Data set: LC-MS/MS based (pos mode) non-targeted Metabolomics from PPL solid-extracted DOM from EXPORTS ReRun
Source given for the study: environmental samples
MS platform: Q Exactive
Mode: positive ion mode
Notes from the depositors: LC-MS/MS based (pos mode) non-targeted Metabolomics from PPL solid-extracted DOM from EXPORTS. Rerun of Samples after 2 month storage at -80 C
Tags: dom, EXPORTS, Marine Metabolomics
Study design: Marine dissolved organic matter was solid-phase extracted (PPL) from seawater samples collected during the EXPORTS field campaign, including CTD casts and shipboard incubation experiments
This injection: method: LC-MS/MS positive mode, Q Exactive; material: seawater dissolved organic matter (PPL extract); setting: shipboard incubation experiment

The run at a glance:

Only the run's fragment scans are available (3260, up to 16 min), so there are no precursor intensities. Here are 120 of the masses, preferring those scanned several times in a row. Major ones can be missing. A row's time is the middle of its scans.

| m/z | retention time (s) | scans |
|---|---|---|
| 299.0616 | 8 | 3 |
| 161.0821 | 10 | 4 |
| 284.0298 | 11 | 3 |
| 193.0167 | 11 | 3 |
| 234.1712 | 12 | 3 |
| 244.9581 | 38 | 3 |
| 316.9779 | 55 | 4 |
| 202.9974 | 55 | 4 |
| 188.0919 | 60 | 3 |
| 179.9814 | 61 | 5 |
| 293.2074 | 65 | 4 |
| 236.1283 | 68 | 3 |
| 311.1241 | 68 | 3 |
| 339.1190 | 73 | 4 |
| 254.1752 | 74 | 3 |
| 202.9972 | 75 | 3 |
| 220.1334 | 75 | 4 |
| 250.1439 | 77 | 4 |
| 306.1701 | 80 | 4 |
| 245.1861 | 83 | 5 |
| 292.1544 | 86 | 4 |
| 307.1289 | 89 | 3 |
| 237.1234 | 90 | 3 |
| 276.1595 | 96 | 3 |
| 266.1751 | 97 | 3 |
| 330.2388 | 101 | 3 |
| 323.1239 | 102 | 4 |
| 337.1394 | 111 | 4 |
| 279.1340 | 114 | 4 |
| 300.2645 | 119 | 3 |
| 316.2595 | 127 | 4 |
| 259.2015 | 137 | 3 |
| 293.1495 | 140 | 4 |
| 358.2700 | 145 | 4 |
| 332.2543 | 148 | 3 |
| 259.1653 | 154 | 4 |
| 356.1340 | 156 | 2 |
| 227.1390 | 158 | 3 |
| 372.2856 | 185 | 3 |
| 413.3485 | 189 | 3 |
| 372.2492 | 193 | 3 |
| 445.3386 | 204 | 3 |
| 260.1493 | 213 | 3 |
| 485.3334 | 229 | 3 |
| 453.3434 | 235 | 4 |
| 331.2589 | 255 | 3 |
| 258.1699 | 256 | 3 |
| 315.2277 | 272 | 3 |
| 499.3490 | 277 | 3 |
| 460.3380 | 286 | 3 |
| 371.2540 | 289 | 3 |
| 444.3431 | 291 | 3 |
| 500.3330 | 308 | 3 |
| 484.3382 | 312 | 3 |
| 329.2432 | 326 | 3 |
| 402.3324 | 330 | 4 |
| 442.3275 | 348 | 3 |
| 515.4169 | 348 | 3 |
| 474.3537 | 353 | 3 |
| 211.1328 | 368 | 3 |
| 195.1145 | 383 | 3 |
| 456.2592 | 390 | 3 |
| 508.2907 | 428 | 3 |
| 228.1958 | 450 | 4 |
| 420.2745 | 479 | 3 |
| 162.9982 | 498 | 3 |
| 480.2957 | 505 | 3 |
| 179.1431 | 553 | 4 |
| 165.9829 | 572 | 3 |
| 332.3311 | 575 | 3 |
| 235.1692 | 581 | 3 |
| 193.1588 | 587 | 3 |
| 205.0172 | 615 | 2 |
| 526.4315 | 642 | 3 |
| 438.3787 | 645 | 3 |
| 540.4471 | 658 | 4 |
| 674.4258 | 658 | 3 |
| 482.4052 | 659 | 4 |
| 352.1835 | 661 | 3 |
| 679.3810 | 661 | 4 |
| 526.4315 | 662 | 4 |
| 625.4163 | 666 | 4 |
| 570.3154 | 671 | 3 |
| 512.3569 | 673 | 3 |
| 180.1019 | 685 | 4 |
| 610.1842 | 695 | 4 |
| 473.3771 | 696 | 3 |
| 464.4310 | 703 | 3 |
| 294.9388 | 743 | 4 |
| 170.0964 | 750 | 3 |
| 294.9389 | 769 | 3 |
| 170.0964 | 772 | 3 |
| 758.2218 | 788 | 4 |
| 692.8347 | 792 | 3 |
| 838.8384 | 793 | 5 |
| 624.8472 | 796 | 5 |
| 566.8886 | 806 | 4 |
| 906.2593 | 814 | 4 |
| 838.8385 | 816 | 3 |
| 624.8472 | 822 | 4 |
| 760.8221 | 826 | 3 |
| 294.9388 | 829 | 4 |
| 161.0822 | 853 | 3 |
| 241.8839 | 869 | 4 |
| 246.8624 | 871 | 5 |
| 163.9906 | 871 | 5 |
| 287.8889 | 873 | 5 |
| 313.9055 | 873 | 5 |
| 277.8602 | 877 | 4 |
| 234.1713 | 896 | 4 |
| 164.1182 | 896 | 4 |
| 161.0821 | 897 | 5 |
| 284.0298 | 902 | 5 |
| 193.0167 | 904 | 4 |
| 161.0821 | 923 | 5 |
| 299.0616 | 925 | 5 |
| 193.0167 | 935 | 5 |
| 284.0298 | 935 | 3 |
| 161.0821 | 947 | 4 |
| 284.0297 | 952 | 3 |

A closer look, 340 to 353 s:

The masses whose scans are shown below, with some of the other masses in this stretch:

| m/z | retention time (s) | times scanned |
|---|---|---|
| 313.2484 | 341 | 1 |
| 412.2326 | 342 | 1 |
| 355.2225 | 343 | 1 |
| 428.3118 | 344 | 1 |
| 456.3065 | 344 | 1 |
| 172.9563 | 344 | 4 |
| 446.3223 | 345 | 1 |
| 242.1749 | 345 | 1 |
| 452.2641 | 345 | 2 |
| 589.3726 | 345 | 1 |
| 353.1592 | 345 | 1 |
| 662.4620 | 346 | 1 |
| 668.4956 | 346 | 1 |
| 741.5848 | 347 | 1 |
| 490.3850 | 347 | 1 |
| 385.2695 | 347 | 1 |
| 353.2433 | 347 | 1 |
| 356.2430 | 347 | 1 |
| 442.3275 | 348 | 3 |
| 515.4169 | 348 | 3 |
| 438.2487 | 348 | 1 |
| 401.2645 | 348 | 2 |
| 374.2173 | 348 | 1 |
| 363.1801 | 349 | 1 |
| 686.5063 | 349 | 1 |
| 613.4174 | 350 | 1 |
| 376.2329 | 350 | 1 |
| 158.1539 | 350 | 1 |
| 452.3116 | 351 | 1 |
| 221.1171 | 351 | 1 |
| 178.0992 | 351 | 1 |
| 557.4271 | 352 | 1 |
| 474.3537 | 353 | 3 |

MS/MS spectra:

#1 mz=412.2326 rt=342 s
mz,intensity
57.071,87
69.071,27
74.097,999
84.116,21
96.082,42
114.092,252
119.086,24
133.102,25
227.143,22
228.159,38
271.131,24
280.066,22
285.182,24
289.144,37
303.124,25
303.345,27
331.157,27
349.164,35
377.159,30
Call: By mass alone: 114.092 C6H12NO+, 74.097 C4H12N+. No confident formula. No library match.

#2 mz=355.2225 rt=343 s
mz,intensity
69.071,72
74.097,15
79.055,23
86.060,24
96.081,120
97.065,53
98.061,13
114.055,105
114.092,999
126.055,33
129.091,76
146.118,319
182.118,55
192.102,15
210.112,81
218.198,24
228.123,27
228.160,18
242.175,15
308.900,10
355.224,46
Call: Ion C18H31N2O5+, likely [M+H]+ of C18H30N2O5; structure open.
Fragment ions: 355.224 precursor | 210.112 C11H16NO3+ | 182.118 C10H16NO2+ | 146.118 C7H16NO2+ | 129.091 C7H13O2+ | 114.092 C6H12NO+ | 114.055 C5H8NO2+ | 97.065 C6H9O+ | 96.081 C6H10N+ | 69.071 C5H9+
Candidates for C18H30N2O5 [M+H]+, with the chance of each: COC(=O)CCCCCNC(=O)CCCCCN1C(=O)CC(C)C1=O (in silico) 11% | not listed 89%

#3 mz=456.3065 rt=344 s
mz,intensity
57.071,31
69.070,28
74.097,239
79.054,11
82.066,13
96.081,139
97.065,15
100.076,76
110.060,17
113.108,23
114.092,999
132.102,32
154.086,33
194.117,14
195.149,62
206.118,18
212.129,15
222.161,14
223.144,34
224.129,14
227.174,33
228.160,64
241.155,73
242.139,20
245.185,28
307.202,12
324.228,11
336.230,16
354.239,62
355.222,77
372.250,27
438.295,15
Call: Level 4: C23H41N3O6 | [M+H]+.
Fragment ions: 354.239 C18H32N3O4+ | 241.155 C12H21N2O3+ | 228.160 C12H22NO3+ | 195.149 C11H19N2O+ | 114.092 C6H12NO+ | 100.076 C5H10NO+ | 96.081 C6H10N+ | 74.097 C4H12N+

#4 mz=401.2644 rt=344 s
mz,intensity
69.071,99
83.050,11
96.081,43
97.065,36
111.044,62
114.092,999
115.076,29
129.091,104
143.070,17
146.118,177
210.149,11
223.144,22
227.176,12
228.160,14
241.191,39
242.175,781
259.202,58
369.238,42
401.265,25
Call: [M+H]+ of C20H36N2O6; a weak lead is COC(=O)CCCCCNC(=O)CCCCC(=O)NCCCCCC(=O)OC or something close to it. Class: Fatty Acyls.
Fragment ions: 401.265 precursor | 369.238 C19H33N2O5+ loss of CH4O | 259.202 C13H27N2O3+ | 242.175 C13H24NO3+ | 146.118 C7H16NO2+ | 129.091 C7H13O2+ | 114.092 C6H12NO+ | 111.044 C6H7O2+ | 96.081 C6H10N+ | 69.071 C5H9+

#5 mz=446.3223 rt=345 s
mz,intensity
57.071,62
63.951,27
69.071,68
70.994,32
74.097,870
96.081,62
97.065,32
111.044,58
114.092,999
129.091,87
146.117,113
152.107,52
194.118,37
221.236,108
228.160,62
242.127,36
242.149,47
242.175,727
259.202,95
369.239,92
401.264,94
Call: Best ion formula, uncertain: C22H44N3O6+.
Fragment ions: 369.239 C19H33N2O5+ | 259.202 C13H27N2O3+ | 242.175 C13H24NO3+ | 228.160 C12H22NO3+ | 152.107 C9H14NO+ | 146.117 C7H16NO2+ | 129.091 C7H13O2+ | 114.092 C6H12NO+ | 111.044 C6H7O2+ | 96.081 C6H10N+ | 74.097 C4H12N+ | 69.071 C5H9+ | 57.071 C4H9+

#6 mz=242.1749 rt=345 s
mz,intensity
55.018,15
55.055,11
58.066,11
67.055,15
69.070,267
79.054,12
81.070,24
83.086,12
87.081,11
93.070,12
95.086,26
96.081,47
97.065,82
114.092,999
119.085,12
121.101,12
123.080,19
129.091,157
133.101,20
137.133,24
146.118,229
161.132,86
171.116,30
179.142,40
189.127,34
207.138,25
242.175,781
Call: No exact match. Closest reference: a known compound, CCCCC(=O)NCCCCCC(=O)O ([M+H]+ 216.1594), shifted by +26.0157 (+C2H2). Ion C13H24NO3+, neutral C13H23NO3. The scaffold is a hypothesis.
Fragment ions: 242.175 precursor | 123.080 C8H11O+ | 114.092 C6H12NO+ | 97.065 C6H9O+ | 96.081 C6H10N+ | 95.086 C7H11+ | 93.070 C7H9+ | 83.086 C6H11+ | 81.070 C6H9+ | 79.054 C6H7+ | 69.070 C5H9+ | 67.055 C5H7+ | 55.055 C4H7+

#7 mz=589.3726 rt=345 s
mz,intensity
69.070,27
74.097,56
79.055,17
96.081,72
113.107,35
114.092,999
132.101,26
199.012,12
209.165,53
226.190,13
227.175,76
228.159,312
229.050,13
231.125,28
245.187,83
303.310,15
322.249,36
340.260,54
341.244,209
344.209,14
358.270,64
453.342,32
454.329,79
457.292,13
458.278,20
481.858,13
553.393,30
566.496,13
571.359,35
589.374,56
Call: Best ion formula, uncertain: C29H54ClN4O6+.
Fragment ions: 589.374 precursor | 454.329 C24H44N3O5+ | 341.244 C18H33N2O4+ | 340.260 C18H34N3O3+ | 245.187 C12H25N2O3+ | 228.159 C12H22NO3+ | 209.165 C12H21N2O+ | 114.092 C6H12NO+ | 96.081 C6H10N+ | 74.097 C4H12N+
Candidates for C29H53ClN4O6 [M+H]+, with the chance of each: O=C(O)CCCCCNC(=O)CCCCCNC(=O)CCCCCNC(=O)CCCCCNC(=O)CCCCCl (in silico) 15% | not listed 85%

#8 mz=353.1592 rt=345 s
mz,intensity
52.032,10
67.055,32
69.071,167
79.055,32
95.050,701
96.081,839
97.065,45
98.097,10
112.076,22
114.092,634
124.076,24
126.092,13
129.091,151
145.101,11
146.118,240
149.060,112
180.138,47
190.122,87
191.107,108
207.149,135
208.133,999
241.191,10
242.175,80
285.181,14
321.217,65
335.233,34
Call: Best ion formula, uncertain: C18H25O7+. A better scan would help confirm this. Much of the strong signal is not assigned to this ion.

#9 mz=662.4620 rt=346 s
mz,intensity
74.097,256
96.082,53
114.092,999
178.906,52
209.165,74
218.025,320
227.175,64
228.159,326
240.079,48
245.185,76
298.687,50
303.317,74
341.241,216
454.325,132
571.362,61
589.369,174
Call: By mass alone: 114.092 C6H12NO+, 74.097 C4H12N+. No confident formula. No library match.

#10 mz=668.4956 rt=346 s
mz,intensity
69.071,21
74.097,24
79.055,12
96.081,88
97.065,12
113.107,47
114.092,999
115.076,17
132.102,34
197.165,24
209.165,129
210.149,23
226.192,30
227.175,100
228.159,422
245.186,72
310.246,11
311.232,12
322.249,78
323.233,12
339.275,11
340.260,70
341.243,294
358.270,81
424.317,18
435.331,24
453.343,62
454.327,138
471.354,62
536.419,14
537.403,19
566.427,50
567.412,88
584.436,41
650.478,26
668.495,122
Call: Ion C35H66N5O7+, likely [M+H]+ of C35H65N5O7; structure open.
Fragment ions: 668.495 precursor | 567.412 C30H55N4O6+ | 471.354 C24H47N4O5+ | 341.243 C16H31N5O3+• | 340.260 C18H34N3O3+ | 228.159 C12H22NO3+ | 227.175 C12H23N2O2+ | 209.165 C12H21N2O+ | 114.092 C6H12NO+ | 113.107 C6H13N2+ | 96.081 C6H10N+
Candidates for C35H65N5O7 [M+H]+, with the chance of each: CCCCC(=O)NCCCCCC(=O)NCCCCCC(=O)NCCCCCC(=O)NCCCCCC(=O)NCCCCCC(=O)O (in silico) 7% | CC(C)CC(=O)NCCCCCC(=O)NCCCCCC(=O)NCCCCCC(=O)NCCCCCC(=O)NCCCCCC(=O)O (in silico) 3% | not listed 90%

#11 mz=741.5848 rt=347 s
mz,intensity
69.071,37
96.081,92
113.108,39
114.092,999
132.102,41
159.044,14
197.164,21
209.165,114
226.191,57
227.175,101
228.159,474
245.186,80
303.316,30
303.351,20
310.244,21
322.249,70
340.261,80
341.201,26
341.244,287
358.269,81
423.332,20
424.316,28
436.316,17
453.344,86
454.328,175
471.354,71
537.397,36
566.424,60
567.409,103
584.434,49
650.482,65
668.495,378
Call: By mass alone: 114.092 C6H12NO+, 96.081 C6H10N+. No confident formula. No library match.

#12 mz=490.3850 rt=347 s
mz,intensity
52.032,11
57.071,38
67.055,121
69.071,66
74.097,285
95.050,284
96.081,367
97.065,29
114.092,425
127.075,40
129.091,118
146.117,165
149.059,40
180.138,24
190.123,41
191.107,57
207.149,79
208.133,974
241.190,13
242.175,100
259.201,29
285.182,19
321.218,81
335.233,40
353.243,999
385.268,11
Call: By mass alone: 146.117 C7H16NO2+, 129.091 C7H13O2+, 114.092 C6H12NO+, 96.081 C6H10N+, 95.050 C6H7O+, 74.097 C4H12N+, 69.071 C5H9+, 67.055 C5H7+. No confident formula. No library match.

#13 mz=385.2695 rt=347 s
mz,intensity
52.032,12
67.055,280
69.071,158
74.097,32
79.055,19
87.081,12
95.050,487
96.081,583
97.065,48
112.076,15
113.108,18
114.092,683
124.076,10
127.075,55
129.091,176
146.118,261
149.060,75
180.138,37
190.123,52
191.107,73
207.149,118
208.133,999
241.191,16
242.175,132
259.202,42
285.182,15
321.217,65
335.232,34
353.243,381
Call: Ion C20H37N2O5+, likely [M+H]+ of C20H36N2O5; structure open. Class: Fatty Acyls.
Fragment ions: 321.217 C18H29N2O3+ | 259.202 C13H27N2O3+ | 242.175 C13H24NO3+ | 208.133 C12H18NO2+ | 207.149 C12H19N2O+ | 191.107 C12H15O2+ | 190.123 C12H16NO+ | 149.060 C9H9O2+ | 146.118 C7H16NO2+ | 129.091 C7H13O2+ | 127.075 C7H11O2+ | 114.092 C6H12NO+ | 97.065 C6H9O+ | 96.081 C6H10N+ | 95.050 C6H7O+ | 69.071 C5H9+ | 67.055 C5H7+

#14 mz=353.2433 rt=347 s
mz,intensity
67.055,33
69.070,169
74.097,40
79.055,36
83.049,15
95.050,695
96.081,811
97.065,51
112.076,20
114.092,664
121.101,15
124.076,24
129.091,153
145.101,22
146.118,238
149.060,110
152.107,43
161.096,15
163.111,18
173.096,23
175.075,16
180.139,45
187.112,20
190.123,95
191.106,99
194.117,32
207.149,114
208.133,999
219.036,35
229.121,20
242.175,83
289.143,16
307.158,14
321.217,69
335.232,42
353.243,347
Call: Ion C19H33N2O4+, likely [M+H]+ of C19H32N2O4; structure open. Class: Fatty Acyls.
Fragment ions: 353.243 precursor | 321.217 C18H29N2O3+ loss of CH4O | 242.175 C13H24NO3+ | 208.133 C12H18NO2+ | 207.149 C12H19N2O+ | 191.106 C12H15O2+ | 190.123 C12H16NO+ | 180.139 C11H18NO+ | 152.107 C9H14NO+ | 149.060 C9H9O2+ | 146.118 C7H16NO2+ | 129.091 C7H13O2+ | 114.092 C6H12NO+ | 97.065 C6H9O+ | 96.081 C6H10N+ | 95.050 C6H7O+ | 74.097 C4H12N+ | 69.070 C5H9+

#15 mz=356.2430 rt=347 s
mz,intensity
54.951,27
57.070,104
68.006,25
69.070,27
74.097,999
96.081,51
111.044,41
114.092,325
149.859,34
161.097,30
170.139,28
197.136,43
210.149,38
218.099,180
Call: Best ion formula, uncertain: C19H34NO5+.
Fragment ions: 114.092 C6H12NO+ | 111.044 C6H7O2+ | 96.081 C6H10N+ | 74.097 C4H12N+ | 57.070 C4H9+

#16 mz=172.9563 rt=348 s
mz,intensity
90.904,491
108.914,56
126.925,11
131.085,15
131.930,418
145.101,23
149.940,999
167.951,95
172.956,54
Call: Reads as inorganic or metal-containing ion.

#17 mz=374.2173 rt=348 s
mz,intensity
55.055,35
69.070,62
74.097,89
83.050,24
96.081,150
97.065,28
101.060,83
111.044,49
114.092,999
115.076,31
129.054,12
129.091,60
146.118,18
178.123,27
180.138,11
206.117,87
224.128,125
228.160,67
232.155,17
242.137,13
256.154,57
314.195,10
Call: Ion C18H32NO7+, likely [M+H]+ of C18H31NO7; structure open.
Fragment ions: 256.154 C13H22NO4+ | 228.160 C12H22NO3+ | 224.128 C12H18NO3+ | 129.091 C7H13O2+ | 114.092 C6H12NO+ | 111.044 C6H7O2+ | 101.060 C5H9O2+ | 96.081 C6H10N+ | 74.097 C4H12N+ | 69.070 C5H9+

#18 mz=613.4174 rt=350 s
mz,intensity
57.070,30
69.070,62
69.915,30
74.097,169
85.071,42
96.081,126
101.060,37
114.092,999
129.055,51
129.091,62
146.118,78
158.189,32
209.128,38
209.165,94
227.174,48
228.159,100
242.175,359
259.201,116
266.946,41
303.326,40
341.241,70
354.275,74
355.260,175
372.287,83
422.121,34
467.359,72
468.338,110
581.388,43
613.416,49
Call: Ion C31H57N4O8+, likely [M+H]+ of C31H56N4O8; structure open. Class: Fatty Acyls.
Fragment ions: 613.416 precursor | 372.287 C19H38N3O4+ | 355.260 C19H35N2O4+ | 341.241 C13H33N4O6+ | 209.165 C12H21N2O+ | 146.118 C7H16NO2+ | 129.091 C7H13O2+ | 129.055 C6H9O3+ | 114.092 C6H12NO+ | 96.081 C6H10N+ | 74.097 C4H12N+ | 69.070 C5H9+

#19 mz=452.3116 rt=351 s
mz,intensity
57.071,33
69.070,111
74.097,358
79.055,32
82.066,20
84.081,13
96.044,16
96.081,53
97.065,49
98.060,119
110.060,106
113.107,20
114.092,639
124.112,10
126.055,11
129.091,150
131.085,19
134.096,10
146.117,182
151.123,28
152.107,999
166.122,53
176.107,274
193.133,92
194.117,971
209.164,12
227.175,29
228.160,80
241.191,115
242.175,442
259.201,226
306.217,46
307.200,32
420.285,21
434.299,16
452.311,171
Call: Ion C24H42N3O5+, likely [M+H]+ of C24H41N3O5; structure open.
Fragment ions: 452.311 precursor | 259.201 C13H27N2O3+ | 242.175 C13H24NO3+ | 241.191 C13H25N2O2+ | 228.160 C12H22NO3+ | 194.117 C11H16NO2+ | 193.133 C11H17N2O+ | 176.107 C11H14NO+ | 166.122 C10H16NO+ | 152.107 C9H14NO+ | 146.117 C7H16NO2+ | 129.091 C7H13O2+ | 114.092 C6H12NO+ | 110.060 C6H8NO+ | 98.060 C5H8NO+ | 97.065 C6H9O+ | 96.081 C6H10N+ | 74.097 C4H12N+ | 69.070 C5H9+

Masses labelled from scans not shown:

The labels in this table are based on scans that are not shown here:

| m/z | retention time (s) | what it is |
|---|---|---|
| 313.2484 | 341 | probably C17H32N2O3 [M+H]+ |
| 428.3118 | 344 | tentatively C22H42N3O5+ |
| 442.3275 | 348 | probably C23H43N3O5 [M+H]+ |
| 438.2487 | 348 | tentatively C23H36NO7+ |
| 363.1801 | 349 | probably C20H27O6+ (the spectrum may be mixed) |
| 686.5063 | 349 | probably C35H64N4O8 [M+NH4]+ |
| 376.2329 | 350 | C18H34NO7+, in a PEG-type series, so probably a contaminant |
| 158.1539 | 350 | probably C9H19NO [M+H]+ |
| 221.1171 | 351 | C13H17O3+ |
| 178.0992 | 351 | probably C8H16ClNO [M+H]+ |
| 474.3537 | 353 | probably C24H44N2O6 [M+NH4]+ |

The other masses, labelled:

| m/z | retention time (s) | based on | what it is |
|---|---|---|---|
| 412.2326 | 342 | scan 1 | no label |
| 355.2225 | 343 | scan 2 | probably C18H30N2O5 [M+H]+ |
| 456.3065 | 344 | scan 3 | probably C23H41N3O6 [M+H]+ |
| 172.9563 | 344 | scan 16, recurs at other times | probably an inorganic or metal-containing ion (perhaps background, or a peak's tail) |
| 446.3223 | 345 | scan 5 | tentatively C22H44N3O6+ |
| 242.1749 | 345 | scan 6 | probably C13H23NO3 [M+H]+ |
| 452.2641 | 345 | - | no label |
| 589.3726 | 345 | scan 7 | tentatively C29H54ClN4O6+ |
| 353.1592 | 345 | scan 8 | tentatively C18H25O7+ (the spectrum may be mixed) |
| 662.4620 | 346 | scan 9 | no label |
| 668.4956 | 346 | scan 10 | probably C35H65N5O7 [M+H]+ |
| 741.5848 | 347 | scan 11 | no label |
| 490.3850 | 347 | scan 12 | no label |
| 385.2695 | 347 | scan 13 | probably C20H36N2O5 [M+H]+ |
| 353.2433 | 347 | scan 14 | probably C19H32N2O4 [M+H]+ |
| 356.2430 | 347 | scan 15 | tentatively C19H34NO5+ |
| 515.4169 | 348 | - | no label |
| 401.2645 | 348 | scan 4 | tentatively COC(=O)CCCCCNC(=O)CCCCC(=O)NCCCCCC(=O)OC or an isomer, C20H36N2O6 [M+H]+, usually a lab contaminant |
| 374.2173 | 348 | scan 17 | probably C18H31NO7 [M+H]+ |
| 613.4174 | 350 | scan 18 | probably C31H56N4O8 [M+H]+ |
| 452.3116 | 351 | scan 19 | probably C24H41N3O5 [M+H]+ |
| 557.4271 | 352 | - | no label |